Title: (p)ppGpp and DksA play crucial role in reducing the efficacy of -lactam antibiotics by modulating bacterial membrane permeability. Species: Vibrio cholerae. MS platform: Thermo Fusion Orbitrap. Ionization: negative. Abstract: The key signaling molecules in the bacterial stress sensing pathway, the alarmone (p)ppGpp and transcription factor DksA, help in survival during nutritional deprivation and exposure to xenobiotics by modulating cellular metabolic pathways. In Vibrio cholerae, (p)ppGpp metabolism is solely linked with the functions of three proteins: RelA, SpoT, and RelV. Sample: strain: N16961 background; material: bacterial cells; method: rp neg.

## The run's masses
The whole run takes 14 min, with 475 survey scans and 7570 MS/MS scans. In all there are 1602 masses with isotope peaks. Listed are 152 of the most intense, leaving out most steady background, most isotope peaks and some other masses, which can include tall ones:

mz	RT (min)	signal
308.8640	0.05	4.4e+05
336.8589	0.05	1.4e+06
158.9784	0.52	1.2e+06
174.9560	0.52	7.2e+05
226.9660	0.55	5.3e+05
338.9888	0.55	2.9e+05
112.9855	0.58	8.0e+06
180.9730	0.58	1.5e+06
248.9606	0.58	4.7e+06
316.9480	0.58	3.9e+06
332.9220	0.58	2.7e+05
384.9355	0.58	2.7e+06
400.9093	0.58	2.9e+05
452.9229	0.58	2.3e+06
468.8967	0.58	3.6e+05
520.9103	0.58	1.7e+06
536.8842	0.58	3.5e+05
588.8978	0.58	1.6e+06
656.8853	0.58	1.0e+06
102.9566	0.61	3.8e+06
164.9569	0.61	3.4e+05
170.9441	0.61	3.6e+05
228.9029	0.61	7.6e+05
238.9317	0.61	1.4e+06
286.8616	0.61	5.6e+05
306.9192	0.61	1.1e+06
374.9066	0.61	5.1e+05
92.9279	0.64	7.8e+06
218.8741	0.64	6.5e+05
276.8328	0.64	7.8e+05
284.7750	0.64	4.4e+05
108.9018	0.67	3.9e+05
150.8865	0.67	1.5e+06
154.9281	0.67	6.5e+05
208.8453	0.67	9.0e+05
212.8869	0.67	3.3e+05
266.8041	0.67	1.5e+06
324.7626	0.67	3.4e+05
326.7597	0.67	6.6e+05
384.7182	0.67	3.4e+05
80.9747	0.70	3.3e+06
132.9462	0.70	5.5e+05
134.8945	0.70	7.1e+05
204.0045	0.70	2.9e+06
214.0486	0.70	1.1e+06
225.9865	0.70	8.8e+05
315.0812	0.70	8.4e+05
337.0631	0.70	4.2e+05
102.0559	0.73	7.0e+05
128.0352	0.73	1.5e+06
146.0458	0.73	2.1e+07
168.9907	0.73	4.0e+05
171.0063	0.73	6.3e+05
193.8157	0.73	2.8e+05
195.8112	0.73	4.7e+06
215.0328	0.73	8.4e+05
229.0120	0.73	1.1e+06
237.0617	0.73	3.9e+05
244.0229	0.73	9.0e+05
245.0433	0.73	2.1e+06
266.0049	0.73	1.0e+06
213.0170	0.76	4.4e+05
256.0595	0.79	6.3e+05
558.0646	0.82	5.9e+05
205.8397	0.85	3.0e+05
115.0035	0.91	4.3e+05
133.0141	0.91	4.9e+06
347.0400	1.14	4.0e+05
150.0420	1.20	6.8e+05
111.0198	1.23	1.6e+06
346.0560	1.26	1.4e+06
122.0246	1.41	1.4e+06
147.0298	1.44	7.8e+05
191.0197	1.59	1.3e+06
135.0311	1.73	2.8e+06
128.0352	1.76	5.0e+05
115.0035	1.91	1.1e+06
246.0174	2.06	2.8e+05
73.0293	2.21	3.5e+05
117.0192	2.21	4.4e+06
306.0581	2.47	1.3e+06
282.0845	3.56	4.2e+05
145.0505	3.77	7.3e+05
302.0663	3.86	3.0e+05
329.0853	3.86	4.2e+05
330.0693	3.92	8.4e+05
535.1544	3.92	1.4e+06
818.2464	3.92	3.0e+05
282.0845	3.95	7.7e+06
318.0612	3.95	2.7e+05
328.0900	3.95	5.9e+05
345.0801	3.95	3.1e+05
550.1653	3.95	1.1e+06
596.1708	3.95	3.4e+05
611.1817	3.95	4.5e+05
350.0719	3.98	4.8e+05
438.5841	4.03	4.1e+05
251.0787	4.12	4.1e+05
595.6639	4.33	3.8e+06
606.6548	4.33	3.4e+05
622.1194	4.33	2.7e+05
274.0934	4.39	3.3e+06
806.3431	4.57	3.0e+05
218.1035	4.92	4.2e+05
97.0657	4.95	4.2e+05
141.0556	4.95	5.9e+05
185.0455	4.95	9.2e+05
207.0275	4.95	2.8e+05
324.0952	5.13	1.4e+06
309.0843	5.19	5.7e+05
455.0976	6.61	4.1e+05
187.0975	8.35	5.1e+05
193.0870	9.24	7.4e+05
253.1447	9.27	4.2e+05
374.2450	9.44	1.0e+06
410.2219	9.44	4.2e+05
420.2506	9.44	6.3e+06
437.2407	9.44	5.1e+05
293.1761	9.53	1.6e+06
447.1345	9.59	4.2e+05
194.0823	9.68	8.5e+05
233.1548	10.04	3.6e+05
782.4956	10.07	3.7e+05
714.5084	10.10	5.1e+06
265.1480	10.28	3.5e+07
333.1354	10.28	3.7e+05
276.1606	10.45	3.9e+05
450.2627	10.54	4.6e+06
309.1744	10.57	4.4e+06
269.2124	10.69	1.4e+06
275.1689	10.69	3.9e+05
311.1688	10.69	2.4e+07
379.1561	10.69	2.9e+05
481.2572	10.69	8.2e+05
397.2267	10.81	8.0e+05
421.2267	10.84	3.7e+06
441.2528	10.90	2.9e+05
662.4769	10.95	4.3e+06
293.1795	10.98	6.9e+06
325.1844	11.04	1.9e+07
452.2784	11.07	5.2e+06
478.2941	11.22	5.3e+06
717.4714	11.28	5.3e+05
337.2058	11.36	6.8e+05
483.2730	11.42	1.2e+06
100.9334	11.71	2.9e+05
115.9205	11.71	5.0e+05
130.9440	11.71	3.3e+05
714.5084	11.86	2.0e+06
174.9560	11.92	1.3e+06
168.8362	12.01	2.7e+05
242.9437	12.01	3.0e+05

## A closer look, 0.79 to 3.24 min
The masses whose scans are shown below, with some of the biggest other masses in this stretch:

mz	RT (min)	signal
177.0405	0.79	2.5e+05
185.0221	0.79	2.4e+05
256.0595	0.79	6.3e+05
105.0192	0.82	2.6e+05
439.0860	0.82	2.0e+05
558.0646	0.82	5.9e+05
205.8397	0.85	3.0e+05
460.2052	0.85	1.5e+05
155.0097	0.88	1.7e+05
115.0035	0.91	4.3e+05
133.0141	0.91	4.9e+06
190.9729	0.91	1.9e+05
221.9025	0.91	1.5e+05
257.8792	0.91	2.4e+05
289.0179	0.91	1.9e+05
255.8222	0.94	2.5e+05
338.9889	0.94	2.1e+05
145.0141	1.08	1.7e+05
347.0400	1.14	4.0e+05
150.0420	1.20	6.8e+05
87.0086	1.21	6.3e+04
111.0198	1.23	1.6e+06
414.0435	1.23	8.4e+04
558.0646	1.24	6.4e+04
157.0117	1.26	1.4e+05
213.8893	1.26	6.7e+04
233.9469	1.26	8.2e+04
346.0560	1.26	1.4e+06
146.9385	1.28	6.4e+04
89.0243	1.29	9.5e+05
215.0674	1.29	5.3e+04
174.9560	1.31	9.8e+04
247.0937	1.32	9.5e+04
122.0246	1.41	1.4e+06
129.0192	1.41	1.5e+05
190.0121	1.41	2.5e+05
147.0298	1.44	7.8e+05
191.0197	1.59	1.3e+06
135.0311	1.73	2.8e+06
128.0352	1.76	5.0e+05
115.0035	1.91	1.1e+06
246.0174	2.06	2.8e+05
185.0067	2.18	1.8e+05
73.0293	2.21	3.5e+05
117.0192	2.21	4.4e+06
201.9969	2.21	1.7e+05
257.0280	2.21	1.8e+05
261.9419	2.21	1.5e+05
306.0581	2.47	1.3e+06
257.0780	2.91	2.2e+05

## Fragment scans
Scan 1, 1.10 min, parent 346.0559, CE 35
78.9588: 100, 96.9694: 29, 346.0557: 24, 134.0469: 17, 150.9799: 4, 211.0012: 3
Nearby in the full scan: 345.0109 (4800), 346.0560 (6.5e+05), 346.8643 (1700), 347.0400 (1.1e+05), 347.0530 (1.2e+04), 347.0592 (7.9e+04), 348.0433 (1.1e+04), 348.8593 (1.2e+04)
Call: C10H14N5O7P, seen as [M-H]-. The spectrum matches adenosine 5'-monophosphate, O(CC1OC(n2cnc3c(N)ncnc32)C(O)C1O)P(=O)(O)O (MSI level 2). The isomer 3'-AMP (Nc1ncnc2c1ncn2C1OC(CO)C(OP(=O)(O)O)C1O) fits about as well.
Assigned peaks: m/z 346.0557 C10H13N5O7P- precursor; m/z 211.0012 C5H8O7P-; m/z 150.9799 C3H4O5P-; m/z 134.0469 C5H4N5-; m/z 96.9694 H2O4P-; m/z 78.9588 O3P-

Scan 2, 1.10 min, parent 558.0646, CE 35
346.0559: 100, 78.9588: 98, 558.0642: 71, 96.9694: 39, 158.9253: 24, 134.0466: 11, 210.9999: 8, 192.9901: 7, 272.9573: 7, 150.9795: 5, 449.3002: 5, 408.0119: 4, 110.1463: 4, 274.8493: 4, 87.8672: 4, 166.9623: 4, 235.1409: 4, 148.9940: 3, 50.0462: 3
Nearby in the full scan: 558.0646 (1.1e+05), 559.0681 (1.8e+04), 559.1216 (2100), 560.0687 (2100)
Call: [M-H]- of Adenosine 5'-diphosphoribose (C15H23N5O14P2); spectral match. Nc1ncnc2c1ncn2C1OC(COP(=O)(O)OP(=O)(O)OCC2OC(O)C(O)C2O)C(O)C1O Ambiguous: Nc1ncnc2c1ncn2C1OC(COP(=O)(O)OP(=O)(O)OCC(O)C(O)C(O)C=O)C(O)C1O fits too.
Assigned peaks: m/z 558.0642 C15H22N5O14P2- precursor; m/z 408.0119 C10H12N5O9P2-; m/z 346.0559 C10H13N5O7P-; m/z 192.9901 C5H6O6P-; m/z 150.9795 C3H4O5P-; m/z 96.9694 H2O4P-; m/z 78.9588 O3P-

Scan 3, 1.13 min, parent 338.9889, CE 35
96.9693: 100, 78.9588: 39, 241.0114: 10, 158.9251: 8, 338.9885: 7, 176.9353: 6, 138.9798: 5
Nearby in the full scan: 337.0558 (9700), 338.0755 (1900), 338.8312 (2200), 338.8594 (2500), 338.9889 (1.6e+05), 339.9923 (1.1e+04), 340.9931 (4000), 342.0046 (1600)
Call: C6H13O12P2-; most likely C6H14O12P2 as [M-H]-. No structure assigned. Likely class: Organooxygen compounds.
Assigned peaks: m/z 338.9885 C6H13O12P2- precursor; m/z 241.0114 C6H10O8P- loss of H3PO4; m/z 138.9798 C2H4O5P-; m/z 96.9693 H2O4P-; m/z 78.9588 O3P-

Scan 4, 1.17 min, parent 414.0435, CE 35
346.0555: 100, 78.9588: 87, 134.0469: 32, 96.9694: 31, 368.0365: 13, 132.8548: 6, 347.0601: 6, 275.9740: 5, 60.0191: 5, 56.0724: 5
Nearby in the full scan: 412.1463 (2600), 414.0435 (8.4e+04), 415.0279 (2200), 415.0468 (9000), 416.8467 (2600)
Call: Comes out with scan 1, and together they fit one molecule, C10H14N5O7P, as [M-H]- there and [M-H+HCOONa]- here. That would make the ion C11H14N5NaO9P-.
Assigned peaks: m/z 368.0365 C10H12N5NaO7P- loss of CH2O2; m/z 346.0555 C10H13N5O7P- loss of CHNaO2; m/z 96.9694 H2O4P-; m/z 78.9588 O3P-

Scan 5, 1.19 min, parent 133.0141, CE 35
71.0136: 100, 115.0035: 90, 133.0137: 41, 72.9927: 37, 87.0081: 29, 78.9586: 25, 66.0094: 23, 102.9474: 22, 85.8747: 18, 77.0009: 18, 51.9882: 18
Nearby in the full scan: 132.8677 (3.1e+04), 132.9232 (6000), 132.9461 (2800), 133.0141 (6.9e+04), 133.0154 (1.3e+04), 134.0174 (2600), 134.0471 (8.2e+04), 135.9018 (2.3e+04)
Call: Ion formula C4H5O5-; adduct and structure open.
Assigned peaks: m/z 133.0137 C4H5O5- precursor; m/z 115.0035 C4H3O4- loss of H2O; m/z 87.0081 C3H3O3- loss of CH2O2; m/z 72.9927 C2HO3- loss of C2H4O2; m/z 71.0136 C3H3O2- loss of CH2O3

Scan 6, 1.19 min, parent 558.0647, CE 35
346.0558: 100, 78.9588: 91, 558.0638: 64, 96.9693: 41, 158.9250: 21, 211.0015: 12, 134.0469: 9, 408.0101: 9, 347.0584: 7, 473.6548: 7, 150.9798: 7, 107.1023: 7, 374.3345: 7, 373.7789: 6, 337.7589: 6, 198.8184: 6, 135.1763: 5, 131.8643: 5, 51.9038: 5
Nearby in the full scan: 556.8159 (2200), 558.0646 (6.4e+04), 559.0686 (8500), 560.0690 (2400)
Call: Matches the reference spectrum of Adenosine 5'-diphosphoribose. Formula C15H23N5O14P2, ion [M-H]-, structure OC1C(COP(=O)(O)OP(=O)(O)OCC2OC(n3cnc4c(N)ncnc43)C(O)C2O)OC(O)C1O. Ambiguous: Nc1ncnc2c1ncn2C1OC(COP(=O)(O)OP(=O)(O)OCC(O)C(O)C(O)C=O)C(O)C1O fits too.
Assigned peaks: m/z 558.0638 C15H22N5O14P2- precursor; m/z 346.0558 C10H13N5O7P-; m/z 150.9798 C3H4O5P-; m/z 134.0469 C5H4N5-; m/z 96.9693 H2O4P-; m/z 78.9588 O3P-

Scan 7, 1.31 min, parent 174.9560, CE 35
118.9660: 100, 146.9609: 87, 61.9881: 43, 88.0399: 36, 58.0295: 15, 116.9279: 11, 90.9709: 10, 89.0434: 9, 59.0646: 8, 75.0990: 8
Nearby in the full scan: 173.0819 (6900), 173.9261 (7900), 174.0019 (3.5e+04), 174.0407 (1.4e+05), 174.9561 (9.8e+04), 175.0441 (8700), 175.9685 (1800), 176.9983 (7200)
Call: Reads as inorganic or metal-containing ion.

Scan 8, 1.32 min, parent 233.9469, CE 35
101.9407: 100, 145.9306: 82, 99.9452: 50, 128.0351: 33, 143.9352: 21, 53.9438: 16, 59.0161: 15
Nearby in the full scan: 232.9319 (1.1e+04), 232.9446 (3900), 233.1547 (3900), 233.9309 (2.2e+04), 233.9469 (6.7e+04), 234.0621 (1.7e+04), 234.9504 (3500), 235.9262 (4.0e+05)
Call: Reads as inorganic or metal-containing ion.

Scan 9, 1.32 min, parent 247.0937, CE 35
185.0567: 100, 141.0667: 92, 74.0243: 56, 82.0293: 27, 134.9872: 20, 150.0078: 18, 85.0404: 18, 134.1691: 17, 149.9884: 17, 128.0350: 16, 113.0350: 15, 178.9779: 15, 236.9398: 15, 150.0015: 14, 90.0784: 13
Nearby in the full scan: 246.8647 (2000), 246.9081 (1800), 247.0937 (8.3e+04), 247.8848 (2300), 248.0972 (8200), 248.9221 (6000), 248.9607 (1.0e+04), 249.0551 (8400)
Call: [M-H]- of C9H16N2O6; a weak lead is Glu-Thr, CC(O)C(NC(=O)C(N)CCC(=O)O)C(=O)O or something close to it.
Assigned peaks: m/z 185.0567 C7H9N2O4- loss of C2H6O2; m/z 141.0667 C6H9N2O2-; m/z 128.0350 C5H6NO3-; m/z 113.0350 C4H5N2O2-; m/z 85.0404 C3H5N2O-; m/z 82.0293 C4H4NO-; m/z 74.0243 C2H4NO2-

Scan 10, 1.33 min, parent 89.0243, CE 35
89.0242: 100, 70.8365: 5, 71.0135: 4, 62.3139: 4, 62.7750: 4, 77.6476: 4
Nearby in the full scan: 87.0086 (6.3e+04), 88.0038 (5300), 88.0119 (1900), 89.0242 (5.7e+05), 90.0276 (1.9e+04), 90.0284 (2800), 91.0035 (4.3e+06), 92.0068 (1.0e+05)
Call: Ion formula C3H5O3-; adduct and structure open. This scan alone may not settle the call.

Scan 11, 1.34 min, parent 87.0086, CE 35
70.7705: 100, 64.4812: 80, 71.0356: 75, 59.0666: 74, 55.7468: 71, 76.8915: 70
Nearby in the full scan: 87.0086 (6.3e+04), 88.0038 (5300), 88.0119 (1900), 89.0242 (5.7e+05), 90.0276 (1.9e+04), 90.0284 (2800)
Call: Best ion formula, uncertain: C3H3O3-. Another ion of the same compound would help confirm this. Much of the strong signal is not assigned to this ion.

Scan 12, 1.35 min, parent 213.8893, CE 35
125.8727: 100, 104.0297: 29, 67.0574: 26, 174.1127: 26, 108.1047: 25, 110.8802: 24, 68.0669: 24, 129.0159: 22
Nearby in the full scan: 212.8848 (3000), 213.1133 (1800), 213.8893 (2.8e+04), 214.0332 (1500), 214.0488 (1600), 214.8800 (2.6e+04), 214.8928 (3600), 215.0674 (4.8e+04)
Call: Reads as inorganic or metal-containing ion. This scan alone may not settle the call.

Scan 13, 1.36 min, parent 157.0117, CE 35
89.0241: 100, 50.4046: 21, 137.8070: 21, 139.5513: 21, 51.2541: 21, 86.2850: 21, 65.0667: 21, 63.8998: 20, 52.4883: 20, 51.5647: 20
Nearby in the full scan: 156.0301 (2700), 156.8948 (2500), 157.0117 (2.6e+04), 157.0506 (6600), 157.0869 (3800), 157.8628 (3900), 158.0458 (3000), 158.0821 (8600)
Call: Best ion formula, uncertain: C4H6NaO5-. Another ion of the same compound would help confirm this. Much of the strong signal is not assigned to this ion.

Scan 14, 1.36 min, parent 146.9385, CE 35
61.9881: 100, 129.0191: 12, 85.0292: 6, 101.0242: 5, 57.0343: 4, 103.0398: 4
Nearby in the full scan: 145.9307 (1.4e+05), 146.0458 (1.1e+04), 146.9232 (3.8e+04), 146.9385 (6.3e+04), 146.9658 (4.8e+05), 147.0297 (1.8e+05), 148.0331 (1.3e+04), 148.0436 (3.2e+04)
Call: Unassigned. The spectrum may be mixed.

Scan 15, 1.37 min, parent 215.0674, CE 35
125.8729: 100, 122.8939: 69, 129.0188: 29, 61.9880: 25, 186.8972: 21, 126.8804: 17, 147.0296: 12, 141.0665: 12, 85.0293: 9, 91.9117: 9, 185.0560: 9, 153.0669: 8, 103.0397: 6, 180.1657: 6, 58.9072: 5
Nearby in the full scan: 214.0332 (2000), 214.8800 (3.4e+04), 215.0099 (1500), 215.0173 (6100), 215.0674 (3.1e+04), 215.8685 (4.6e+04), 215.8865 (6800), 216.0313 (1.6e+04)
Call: Ion formula C8H11N2O5-; adduct and structure open. This scan alone may not settle the call. Much of the strong signal is not assigned to this ion. The spectrum may be mixed.

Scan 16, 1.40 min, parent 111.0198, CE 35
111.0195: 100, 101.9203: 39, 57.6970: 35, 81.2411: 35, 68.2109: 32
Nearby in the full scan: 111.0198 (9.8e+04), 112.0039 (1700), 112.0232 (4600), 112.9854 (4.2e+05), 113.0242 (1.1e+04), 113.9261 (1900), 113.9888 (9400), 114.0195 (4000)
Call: Ion formula C4H3N2O2-; adduct and structure open. This scan alone may not settle the call. Much of the strong signal is not assigned to this ion.

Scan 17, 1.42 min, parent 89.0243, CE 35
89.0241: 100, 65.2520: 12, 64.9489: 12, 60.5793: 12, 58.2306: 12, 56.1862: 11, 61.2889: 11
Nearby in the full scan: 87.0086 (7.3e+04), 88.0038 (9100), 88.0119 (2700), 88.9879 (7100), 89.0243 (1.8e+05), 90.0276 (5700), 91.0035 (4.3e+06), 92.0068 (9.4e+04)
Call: Best ion formula, uncertain: C3H5O3-. This scan alone may not settle the call.

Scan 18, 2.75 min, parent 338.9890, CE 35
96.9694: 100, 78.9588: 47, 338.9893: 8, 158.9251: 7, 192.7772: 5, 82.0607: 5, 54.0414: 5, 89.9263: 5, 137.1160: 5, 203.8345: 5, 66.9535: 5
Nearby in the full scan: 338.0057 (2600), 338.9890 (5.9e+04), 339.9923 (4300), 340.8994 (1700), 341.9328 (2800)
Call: C6H13O12P2-; most likely C6H14O12P2 as [M-H]-. No structure assigned. This scan alone may not settle the call.
Candidates for C6H14O12P2 [M-H]-, with the chance of each: Fructose 2,6-bisphosphate, O=P(O)(O)OCC1OC(CO)(OP(=O)(O)O)C(O)C1O: 29%; Fosfructose, O=P(O)(O)OCC1OC(O)(COP(=O)(O)O)C(O)C1O: 13%; Glucose-1,6-diphosphate, O=P(O)(O)OCC1OC(OP(=O)(O)O)C(O)C(O)C1O: 10%; something else: 48%
Assigned peaks: m/z 338.9893 C6H13O12P2- precursor; m/z 96.9694 H2O4P-; m/z 78.9588 O3P-

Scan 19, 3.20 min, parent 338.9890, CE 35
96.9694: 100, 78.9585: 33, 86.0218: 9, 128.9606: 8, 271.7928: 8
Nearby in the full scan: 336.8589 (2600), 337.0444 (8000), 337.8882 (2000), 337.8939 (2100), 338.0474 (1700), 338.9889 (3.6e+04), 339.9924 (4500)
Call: [M-H]- of C6H14O12P2; a weak lead is Glucose-1,6-diphosphate, O=P(O)(O)OCC1OC(OP(=O)(O)O)C(O)C(O)C1O or something close to it.
Assigned peaks: m/z 96.9694 H2O4P-; m/z 78.9585 O3P-

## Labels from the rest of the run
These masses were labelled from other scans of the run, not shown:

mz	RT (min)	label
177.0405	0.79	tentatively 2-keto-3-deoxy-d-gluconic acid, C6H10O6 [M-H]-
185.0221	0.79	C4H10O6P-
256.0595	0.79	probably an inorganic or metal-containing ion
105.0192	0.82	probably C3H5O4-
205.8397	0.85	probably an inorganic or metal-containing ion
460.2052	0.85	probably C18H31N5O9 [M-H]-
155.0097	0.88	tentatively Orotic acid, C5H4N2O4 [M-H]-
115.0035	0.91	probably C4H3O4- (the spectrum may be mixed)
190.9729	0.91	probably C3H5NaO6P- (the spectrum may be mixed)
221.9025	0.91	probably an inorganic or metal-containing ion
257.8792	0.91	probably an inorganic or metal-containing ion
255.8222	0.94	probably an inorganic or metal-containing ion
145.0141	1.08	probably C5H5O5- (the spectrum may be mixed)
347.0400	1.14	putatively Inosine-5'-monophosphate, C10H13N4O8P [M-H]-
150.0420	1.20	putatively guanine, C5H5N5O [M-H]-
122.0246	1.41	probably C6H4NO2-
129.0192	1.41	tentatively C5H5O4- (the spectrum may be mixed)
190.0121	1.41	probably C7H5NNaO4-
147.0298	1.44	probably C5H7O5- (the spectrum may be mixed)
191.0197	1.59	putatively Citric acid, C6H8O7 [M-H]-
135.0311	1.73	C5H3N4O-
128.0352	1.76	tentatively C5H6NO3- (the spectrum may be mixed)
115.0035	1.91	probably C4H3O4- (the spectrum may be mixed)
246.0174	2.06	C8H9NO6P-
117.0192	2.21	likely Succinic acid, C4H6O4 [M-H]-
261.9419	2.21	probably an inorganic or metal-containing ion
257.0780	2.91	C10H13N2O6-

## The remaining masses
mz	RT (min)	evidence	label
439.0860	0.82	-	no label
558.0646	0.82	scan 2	putatively Adenosine 5'-diphosphoribose or an isomer, C15H23N5O14P2 [M-H]-
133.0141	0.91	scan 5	C4H5O5-
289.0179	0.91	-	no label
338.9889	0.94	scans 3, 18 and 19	tentatively Glucose-1,6-diphosphate or an isomer, C6H14O12P2 [M-H]-
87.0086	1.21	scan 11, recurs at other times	tentatively C3H3O3- (the spectrum may be mixed) (perhaps background, or a peak's tail)
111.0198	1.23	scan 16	probably C4H3N2O2- (the spectrum may be mixed)
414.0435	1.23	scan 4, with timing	probably [M-H+HCOONa]- of the molecule that gives 346.0560 (putatively adenosine 5'-monophosphate or an isomer)
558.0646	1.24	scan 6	putatively Adenosine 5'-diphosphoribose or an isomer, C15H23N5O14P2 [M-H]-
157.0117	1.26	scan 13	tentatively C4H6NaO5- (the spectrum may be mixed)
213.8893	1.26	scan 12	probably an inorganic or metal-containing ion
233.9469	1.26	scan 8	probably an inorganic or metal-containing ion
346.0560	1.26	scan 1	putatively adenosine 5'-monophosphate or an isomer, C10H14N5O7P [M-H]-
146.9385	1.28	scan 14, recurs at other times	no label (perhaps background, or a peak's tail)
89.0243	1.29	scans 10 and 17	probably C3H5O3-
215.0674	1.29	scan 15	probably C8H11N2O5- (the spectrum may be mixed)
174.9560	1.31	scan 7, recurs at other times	probably an inorganic or metal-containing ion (perhaps background, or a peak's tail)
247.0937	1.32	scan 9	tentatively Glu-Thr or an isomer, C9H16N2O6 [M-H]-
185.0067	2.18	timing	probably [M-H+HCOONa]- of the molecule that gives 117.0192 (likely Succinic acid)
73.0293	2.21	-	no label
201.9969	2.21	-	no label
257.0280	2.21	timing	probably [2M+Na-2H]- of the molecule that gives 117.0192 (likely Succinic acid)
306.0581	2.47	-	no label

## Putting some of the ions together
- At 1.26 min, 2 masses probably come from one molecule, putatively adenosine 5'-monophosphate or an isomer (C10H14N5O7P): 346.0560 [M-H]- and 414.0435 [M-H+HCOONa]-.
- At 2.21 min, 3 masses probably come from one molecule, likely Succinic acid (C4H6O4): 117.0192 [M-H]-, 185.0067 [M-H+HCOONa]- and 257.0280 [2M+Na-2H]-.